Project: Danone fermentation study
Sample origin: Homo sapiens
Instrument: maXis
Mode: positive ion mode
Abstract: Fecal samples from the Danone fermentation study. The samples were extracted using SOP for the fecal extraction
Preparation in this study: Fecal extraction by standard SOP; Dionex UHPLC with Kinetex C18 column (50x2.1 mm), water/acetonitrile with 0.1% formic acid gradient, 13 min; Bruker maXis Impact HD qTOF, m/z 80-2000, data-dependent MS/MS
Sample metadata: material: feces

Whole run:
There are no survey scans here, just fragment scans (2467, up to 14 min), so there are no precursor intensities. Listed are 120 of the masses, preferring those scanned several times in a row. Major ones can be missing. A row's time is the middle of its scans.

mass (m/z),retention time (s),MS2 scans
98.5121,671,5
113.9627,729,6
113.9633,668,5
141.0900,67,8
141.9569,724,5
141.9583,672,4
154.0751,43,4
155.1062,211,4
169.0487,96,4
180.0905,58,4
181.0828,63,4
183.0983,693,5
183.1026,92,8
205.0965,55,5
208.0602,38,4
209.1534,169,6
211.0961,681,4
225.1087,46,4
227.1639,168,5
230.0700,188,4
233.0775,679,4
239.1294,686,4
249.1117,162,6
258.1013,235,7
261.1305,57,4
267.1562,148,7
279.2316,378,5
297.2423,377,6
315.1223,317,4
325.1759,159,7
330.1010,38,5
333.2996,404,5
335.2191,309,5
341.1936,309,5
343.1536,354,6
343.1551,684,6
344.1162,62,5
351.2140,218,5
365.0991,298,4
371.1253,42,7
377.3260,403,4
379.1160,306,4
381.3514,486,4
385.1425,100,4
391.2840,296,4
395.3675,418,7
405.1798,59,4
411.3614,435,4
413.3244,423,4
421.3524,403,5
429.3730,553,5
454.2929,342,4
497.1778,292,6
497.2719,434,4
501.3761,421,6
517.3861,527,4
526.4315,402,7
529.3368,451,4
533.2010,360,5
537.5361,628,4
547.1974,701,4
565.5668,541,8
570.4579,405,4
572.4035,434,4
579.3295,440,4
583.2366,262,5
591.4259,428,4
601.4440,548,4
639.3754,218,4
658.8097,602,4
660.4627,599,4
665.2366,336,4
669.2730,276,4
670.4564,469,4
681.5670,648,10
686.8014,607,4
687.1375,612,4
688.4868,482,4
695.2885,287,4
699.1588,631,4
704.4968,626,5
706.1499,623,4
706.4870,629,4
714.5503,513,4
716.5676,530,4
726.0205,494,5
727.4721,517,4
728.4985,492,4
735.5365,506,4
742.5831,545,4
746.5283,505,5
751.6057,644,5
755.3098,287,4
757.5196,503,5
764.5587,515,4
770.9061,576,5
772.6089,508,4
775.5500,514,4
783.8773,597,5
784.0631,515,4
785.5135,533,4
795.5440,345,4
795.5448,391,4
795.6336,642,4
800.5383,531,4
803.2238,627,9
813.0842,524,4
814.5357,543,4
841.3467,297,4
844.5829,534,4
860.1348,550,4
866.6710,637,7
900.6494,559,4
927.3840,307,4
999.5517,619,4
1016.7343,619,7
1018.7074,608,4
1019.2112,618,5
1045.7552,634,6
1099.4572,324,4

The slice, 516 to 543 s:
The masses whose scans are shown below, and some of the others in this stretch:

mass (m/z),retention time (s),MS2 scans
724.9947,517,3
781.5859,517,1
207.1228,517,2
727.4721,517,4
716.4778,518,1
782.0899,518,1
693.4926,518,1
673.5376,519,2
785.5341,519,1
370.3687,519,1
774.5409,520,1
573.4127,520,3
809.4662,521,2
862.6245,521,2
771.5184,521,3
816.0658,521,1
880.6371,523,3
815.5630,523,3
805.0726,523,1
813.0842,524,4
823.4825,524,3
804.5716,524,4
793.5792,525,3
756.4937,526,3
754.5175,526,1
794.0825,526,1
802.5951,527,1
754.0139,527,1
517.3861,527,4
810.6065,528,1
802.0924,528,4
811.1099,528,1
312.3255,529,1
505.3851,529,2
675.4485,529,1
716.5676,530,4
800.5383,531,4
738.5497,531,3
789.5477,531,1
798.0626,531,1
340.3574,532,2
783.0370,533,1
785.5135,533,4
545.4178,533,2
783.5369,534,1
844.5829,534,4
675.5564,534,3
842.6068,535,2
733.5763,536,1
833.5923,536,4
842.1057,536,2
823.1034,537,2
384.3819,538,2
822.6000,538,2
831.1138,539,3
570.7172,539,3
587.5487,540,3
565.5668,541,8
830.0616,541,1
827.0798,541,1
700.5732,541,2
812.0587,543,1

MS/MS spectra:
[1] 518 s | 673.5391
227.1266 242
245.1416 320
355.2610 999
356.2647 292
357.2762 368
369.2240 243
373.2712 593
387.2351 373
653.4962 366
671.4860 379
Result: Ion C42H73O6+, likely [M+H]+ of C42H72O6; structure open. (p = 0.91). Likely class: Steroids and steroid derivatives. This scan alone may not settle the call.
Assigned peaks:
373.2712: C24H37O3+
357.2762: C24H37O2+
355.2610: C24H35O2+
227.1266: C12H19O4+

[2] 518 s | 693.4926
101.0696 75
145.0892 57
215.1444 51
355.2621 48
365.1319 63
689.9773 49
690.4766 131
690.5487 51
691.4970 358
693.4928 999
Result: Unknown.

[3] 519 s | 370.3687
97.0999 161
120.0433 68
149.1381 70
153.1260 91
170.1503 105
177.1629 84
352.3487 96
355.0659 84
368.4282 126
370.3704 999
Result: Unassigned.

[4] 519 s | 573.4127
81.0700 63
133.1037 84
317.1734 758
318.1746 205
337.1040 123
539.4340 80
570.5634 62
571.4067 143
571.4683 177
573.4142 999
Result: Ion formula probably C35H57O6+. This scan alone may not settle the call.

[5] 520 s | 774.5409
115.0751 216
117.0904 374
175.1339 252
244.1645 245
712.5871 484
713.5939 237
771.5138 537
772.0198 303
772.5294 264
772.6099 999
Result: No annotation.

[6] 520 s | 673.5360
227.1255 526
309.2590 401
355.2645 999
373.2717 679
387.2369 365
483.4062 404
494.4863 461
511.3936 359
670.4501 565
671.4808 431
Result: Ion formula C42H73O6+; adduct and structure open. This scan alone may not settle the call.

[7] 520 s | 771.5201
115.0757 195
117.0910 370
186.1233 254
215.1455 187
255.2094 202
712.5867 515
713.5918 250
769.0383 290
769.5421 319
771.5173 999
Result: Small ions: 117.0910 C6H13O2+, 115.0757 C6H11O2+.

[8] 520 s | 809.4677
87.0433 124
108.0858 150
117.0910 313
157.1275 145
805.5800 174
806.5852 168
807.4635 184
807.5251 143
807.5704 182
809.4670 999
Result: Ion formula probably C43H69O14+. This scan alone may not settle the call.

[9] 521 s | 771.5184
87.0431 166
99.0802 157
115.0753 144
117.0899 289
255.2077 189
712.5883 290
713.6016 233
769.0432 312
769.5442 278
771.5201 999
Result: Small ions: 115.0753 C6H11O2+, 87.0431 C4H7O2+.

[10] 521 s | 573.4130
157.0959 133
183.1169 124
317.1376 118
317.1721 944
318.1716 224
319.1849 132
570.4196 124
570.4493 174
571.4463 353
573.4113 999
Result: Ion formula probably C35H57O6+. This scan alone may not settle the call. (p = 0.81).
Assigned peaks:
573.4113: precursor
317.1721: C19H25O4+
317.1376: C18H21O5+
183.1169: C14H15+

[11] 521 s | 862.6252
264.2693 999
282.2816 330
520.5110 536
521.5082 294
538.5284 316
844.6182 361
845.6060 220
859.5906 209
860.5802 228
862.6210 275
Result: Likely the lipid Hex2Cer 34:1;O2 (C46H87NO13, [M+H]+).

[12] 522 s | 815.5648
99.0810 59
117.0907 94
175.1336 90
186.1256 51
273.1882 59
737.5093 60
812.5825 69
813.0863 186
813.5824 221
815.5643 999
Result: Small ions: 99.0810 C6H11O+.

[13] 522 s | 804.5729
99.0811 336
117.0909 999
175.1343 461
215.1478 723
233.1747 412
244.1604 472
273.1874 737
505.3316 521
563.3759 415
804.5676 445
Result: Small ions: 117.0909 C6H13O2+.

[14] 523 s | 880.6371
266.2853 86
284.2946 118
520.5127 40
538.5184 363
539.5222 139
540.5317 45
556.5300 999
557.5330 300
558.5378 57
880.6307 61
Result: Ion formula probably C46H90NO14+. Another ion of the same compound would help confirm this. (p = 0.55).
Assigned peaks:
880.6307: precursor
556.5300: C34H70NO4+
540.5317: C34H70NO3+
538.5184: C34H68NO3+
284.2946: C18H38NO+

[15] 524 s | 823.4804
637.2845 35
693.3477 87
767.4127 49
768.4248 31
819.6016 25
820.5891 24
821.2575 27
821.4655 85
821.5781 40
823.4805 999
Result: Ion formula probably C42H72NaO14+.

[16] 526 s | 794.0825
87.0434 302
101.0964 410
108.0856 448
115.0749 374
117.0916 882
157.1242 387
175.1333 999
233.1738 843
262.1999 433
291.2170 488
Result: Small ions: 117.0916 C6H13O2+, 101.0964 C6H13O+, 87.0434 C4H7O2+.

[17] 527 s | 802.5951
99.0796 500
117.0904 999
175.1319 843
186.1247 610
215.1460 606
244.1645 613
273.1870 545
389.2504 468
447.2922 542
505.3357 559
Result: Unassigned.

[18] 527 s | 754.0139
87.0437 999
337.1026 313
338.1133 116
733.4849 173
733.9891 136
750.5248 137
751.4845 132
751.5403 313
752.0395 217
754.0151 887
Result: Small ions: 87.0437 C4H7O2+.

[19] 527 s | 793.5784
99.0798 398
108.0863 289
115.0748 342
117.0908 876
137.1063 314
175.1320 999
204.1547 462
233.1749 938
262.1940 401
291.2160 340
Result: Small ions: 137.1063 C8H13N2+, 117.0908 C6H13O2+.

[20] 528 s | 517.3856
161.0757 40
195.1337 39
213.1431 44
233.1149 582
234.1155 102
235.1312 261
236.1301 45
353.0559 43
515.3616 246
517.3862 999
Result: Ion C30H54NaO5+, likely [M+Na]+ of C30H54O5; structure open. This scan alone may not settle the call. (p = 0.82).
Assigned peaks:
517.3862: precursor
233.1149: C12H18NaO3+

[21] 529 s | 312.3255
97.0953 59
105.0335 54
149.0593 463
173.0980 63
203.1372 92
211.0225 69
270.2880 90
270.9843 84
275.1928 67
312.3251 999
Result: Ion formula probably C20H42NO+. This scan alone may not settle the call.

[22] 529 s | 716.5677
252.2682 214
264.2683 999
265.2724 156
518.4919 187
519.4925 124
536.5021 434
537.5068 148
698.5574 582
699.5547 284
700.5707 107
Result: [M+H]+ of C40H77NO9. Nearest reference: HexCer 34:1;O3; the fit is partial.
Assigned peaks:
698.5574: C40H76NO8+ loss of H2O
536.5021: C34H66NO3+ loss of C6H12O6
518.4919: C34H64NO2+ loss of C6H14O7
264.2683: C18H34N+
252.2682: C17H34N+

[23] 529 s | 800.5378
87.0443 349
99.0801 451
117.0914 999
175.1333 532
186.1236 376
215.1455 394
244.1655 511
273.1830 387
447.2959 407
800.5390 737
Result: Ion formula probably C43H79NO10P+. This scan alone may not settle the call. (p = 0.70).
Assigned peaks:
800.5390: precursor
273.1830: C18H25O2+
175.1333: C9H19O3+
117.0914: C6H13O2+
99.0801: C6H11O+
87.0443: C4H7O2+

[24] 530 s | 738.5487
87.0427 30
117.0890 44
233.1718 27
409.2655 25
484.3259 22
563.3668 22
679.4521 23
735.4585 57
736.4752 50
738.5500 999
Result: Comes out with scan 22, and together they fit one molecule, C40H77NO9, as [M+H]+ there and [M+Na]+ here. That would make the ion C40H77NNaO9+.

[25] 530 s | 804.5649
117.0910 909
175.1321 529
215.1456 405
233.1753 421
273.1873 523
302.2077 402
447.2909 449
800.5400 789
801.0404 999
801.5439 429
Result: Small ions: 117.0910 C6H13O2+.

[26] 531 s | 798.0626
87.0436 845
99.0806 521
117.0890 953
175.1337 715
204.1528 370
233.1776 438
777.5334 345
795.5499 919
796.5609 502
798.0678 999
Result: Small ions: 99.0806 C6H11O+, 87.0436 C4H7O2+.

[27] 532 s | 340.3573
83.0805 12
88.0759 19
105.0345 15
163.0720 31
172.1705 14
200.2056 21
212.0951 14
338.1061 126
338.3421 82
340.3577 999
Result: Ion formula probably C22H46NO+.

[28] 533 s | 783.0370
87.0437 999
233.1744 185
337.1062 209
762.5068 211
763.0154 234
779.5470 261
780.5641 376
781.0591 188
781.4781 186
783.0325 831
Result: Small ions: 87.0437 C4H7O2+.

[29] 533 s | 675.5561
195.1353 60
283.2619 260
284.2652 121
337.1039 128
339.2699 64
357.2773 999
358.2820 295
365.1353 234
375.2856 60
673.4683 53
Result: Ion formula probably C42H75O6+. (p = 0.68).
Assigned peaks:
357.2773: C24H37O2+
283.2619: C18H35O2+
Ranked candidates for C42H74O6 [M+H]+:
CCCCCCC(O)CCCCCCCCCCC(=O)OC1CCC2(C)C(CCC3C2CC(O)C2(C)C(C(C)CCC(=O)O)CCC32)C1 (in silico): 7%
CCCCCCC(O)CCCCCCCCCCC(=O)OC1CCC2(C)C(C1)CC(O)C1C2CCC2(C)C(C(C)CCC(=O)O)CCC12 (in silico): 4%
other: 89%

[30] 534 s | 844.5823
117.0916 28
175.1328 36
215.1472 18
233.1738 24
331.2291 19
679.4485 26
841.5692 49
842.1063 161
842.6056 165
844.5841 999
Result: Small ions: 117.0916 C6H13O2+.

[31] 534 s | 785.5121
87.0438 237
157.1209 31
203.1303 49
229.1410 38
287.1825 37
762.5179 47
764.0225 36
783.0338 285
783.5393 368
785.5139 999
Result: Small ions: 87.0438 C4H7O2+.

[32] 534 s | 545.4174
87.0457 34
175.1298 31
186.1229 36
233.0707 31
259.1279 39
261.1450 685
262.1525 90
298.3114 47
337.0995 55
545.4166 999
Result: Ion formula probably C34H57O5+. This scan alone may not settle the call.

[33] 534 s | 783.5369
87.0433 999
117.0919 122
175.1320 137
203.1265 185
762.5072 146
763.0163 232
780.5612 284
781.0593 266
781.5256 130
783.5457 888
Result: Small ions: 87.0433 C4H7O2+.

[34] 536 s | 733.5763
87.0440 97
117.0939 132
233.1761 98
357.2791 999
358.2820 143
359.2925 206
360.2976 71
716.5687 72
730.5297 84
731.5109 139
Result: [M+H]+ of C48H76O5; probably CCC=CCC=CCC=CCC=CCC=CCCCCCCCC(=O)OC1CCC2(C)C(CCC3C2CC(O)C2(C)C(C(C)CCC(=O)O)CCC32)C1 or a near isomer. (p = 0.72). Likely class: Steroids and steroid derivatives.
Assigned peaks:
359.2925: C24H39O2+
357.2791: C24H37O2+
87.0440: C4H7O2+

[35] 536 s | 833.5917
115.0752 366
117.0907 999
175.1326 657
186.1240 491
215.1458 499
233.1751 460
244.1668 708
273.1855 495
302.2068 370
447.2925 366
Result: Small ions: 115.0752 C6H11O2+.

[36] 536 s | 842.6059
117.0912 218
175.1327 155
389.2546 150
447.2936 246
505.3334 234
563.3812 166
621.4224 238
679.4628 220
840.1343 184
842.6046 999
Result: Small ions: 117.0912 C6H13O2+.

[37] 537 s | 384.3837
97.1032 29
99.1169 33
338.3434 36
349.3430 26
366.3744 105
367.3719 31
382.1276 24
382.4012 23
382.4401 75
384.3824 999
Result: Ion formula probably C24H50NO2+.

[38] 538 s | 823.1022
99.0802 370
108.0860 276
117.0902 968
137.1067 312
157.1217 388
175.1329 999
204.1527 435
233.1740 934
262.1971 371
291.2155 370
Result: Small ions: 137.1067 C8H13N2+.

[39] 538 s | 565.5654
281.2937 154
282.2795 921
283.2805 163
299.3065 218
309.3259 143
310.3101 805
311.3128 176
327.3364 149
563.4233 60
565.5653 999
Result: [M+H]+ of C36H72N2O2; probably N-[2-(hexadecanoylamino)ethyl]octadecanamide, CCCCCCCCCCCCCCCCCC(=O)NCCNC(=O)CCCCCCCCCCCCCCC or a near isomer. (p = 0.71).
Assigned peaks:
565.5653: precursor
327.3364: C20H43N2O+
310.3101: C20H40NO+
309.3259: C20H41N2+
299.3065: C18H39N2O+
282.2795: C18H36NO+
281.2937: C18H37N2+

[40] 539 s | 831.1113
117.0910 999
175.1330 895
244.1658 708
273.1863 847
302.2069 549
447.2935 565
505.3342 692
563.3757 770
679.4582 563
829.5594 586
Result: Small ions: 117.0910 C6H13O2+.

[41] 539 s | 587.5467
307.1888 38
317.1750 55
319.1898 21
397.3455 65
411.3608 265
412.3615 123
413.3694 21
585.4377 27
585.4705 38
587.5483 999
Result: Comes out with scan 39, and the two masses fit one molecule, C36H72N2O2, as [M+H]+ there and [M+Na]+ here. So this ion is probably C36H72N2NaO2+.

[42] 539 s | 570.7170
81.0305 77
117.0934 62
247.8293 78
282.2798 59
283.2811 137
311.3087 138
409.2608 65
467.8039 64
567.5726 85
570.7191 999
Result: Unknown.

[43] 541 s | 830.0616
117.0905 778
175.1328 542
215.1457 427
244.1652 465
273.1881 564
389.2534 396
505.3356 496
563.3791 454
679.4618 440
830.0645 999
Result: Unassigned.

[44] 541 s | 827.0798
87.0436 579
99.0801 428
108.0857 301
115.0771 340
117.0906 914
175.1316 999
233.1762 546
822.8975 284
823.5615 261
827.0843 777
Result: Small ions: 87.0436 C4H7O2+.

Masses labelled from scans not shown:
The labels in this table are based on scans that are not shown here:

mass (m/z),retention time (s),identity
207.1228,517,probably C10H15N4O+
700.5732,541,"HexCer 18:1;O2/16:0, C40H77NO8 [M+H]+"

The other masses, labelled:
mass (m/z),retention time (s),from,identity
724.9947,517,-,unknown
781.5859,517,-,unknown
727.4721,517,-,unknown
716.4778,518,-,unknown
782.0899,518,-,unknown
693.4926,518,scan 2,unknown
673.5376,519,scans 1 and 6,probably C42H72O6 [M+H]+
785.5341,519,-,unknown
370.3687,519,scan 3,unknown
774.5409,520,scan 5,unknown
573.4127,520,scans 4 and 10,tentatively C35H57O6+
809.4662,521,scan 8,tentatively C43H69O14+
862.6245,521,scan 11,"likely Hex2Cer 34:1;O2, C46H87NO13 [M+H]+"
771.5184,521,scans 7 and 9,unknown
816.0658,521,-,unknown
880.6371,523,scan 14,tentatively C46H90NO14+
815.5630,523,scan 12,unknown
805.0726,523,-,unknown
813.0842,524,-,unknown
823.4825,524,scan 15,tentatively C42H72NaO14+
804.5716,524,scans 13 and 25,unknown
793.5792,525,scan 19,unknown
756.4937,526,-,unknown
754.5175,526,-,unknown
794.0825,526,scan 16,unknown
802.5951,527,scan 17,unknown
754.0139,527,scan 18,unknown
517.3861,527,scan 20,probably C30H54O5 [M+Na]+
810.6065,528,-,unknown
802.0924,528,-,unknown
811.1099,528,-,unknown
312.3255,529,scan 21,tentatively C20H42NO+
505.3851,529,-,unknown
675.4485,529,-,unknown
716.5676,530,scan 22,"tentatively HexCer 34:1;O3 or an isomer, C40H77NO9 [M+H]+"
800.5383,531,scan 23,tentatively C43H79NO10P+
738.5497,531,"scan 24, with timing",probably [M+Na]+ of the molecule that gives 716.5676 (tentatively HexCer 34:1;O3 or an isomer)
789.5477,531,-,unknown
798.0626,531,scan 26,unknown
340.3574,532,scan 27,tentatively C22H46NO+
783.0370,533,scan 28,unknown
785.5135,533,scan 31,unknown
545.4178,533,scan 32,tentatively C34H57O5+
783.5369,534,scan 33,unknown
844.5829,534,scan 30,unknown
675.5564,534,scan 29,tentatively C42H75O6+
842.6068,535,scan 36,unknown
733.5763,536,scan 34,"likely CCC=CCC=CCC=CCC=CCC=CCCCCCCCC(=O)OC1CCC2(C)C(CCC3C2CC(O)C2(C)C(C(C)CCC(=O)O)CCC32)C1 or an isomer, C48H76O5 [M+H]+"
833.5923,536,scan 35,unknown
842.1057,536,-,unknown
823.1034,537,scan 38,unknown
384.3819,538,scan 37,tentatively C24H50NO2+
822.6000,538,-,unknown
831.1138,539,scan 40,unknown
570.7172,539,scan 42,unknown
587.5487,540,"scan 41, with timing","probably [M+Na]+ of the molecule that gives 565.5668 (likely N-[2-(hexadecanoylamino)ethyl]octadecanamide or an isomer), usually a lab contaminant"
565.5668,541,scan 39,"likely N-[2-(hexadecanoylamino)ethyl]octadecanamide or an isomer, C36H72N2O2 [M+H]+, usually a lab contaminant"
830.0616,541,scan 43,unknown
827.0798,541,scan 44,unknown
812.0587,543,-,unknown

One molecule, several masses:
- At 530 s, 2 masses probably come from one molecule, tentatively HexCer 34:1;O3 or an isomer (C40H77NO9): 716.5676 [M+H]+ and 738.5497 [M+Na]+.
- At 541 s, 2 masses probably come from one molecule, likely N-[2-(hexadecanoylamino)ethyl]octadecanamide or an isomer (C36H72N2O2), usually a lab contaminant: 565.5668 [M+H]+ and 587.5487 [M+Na]+.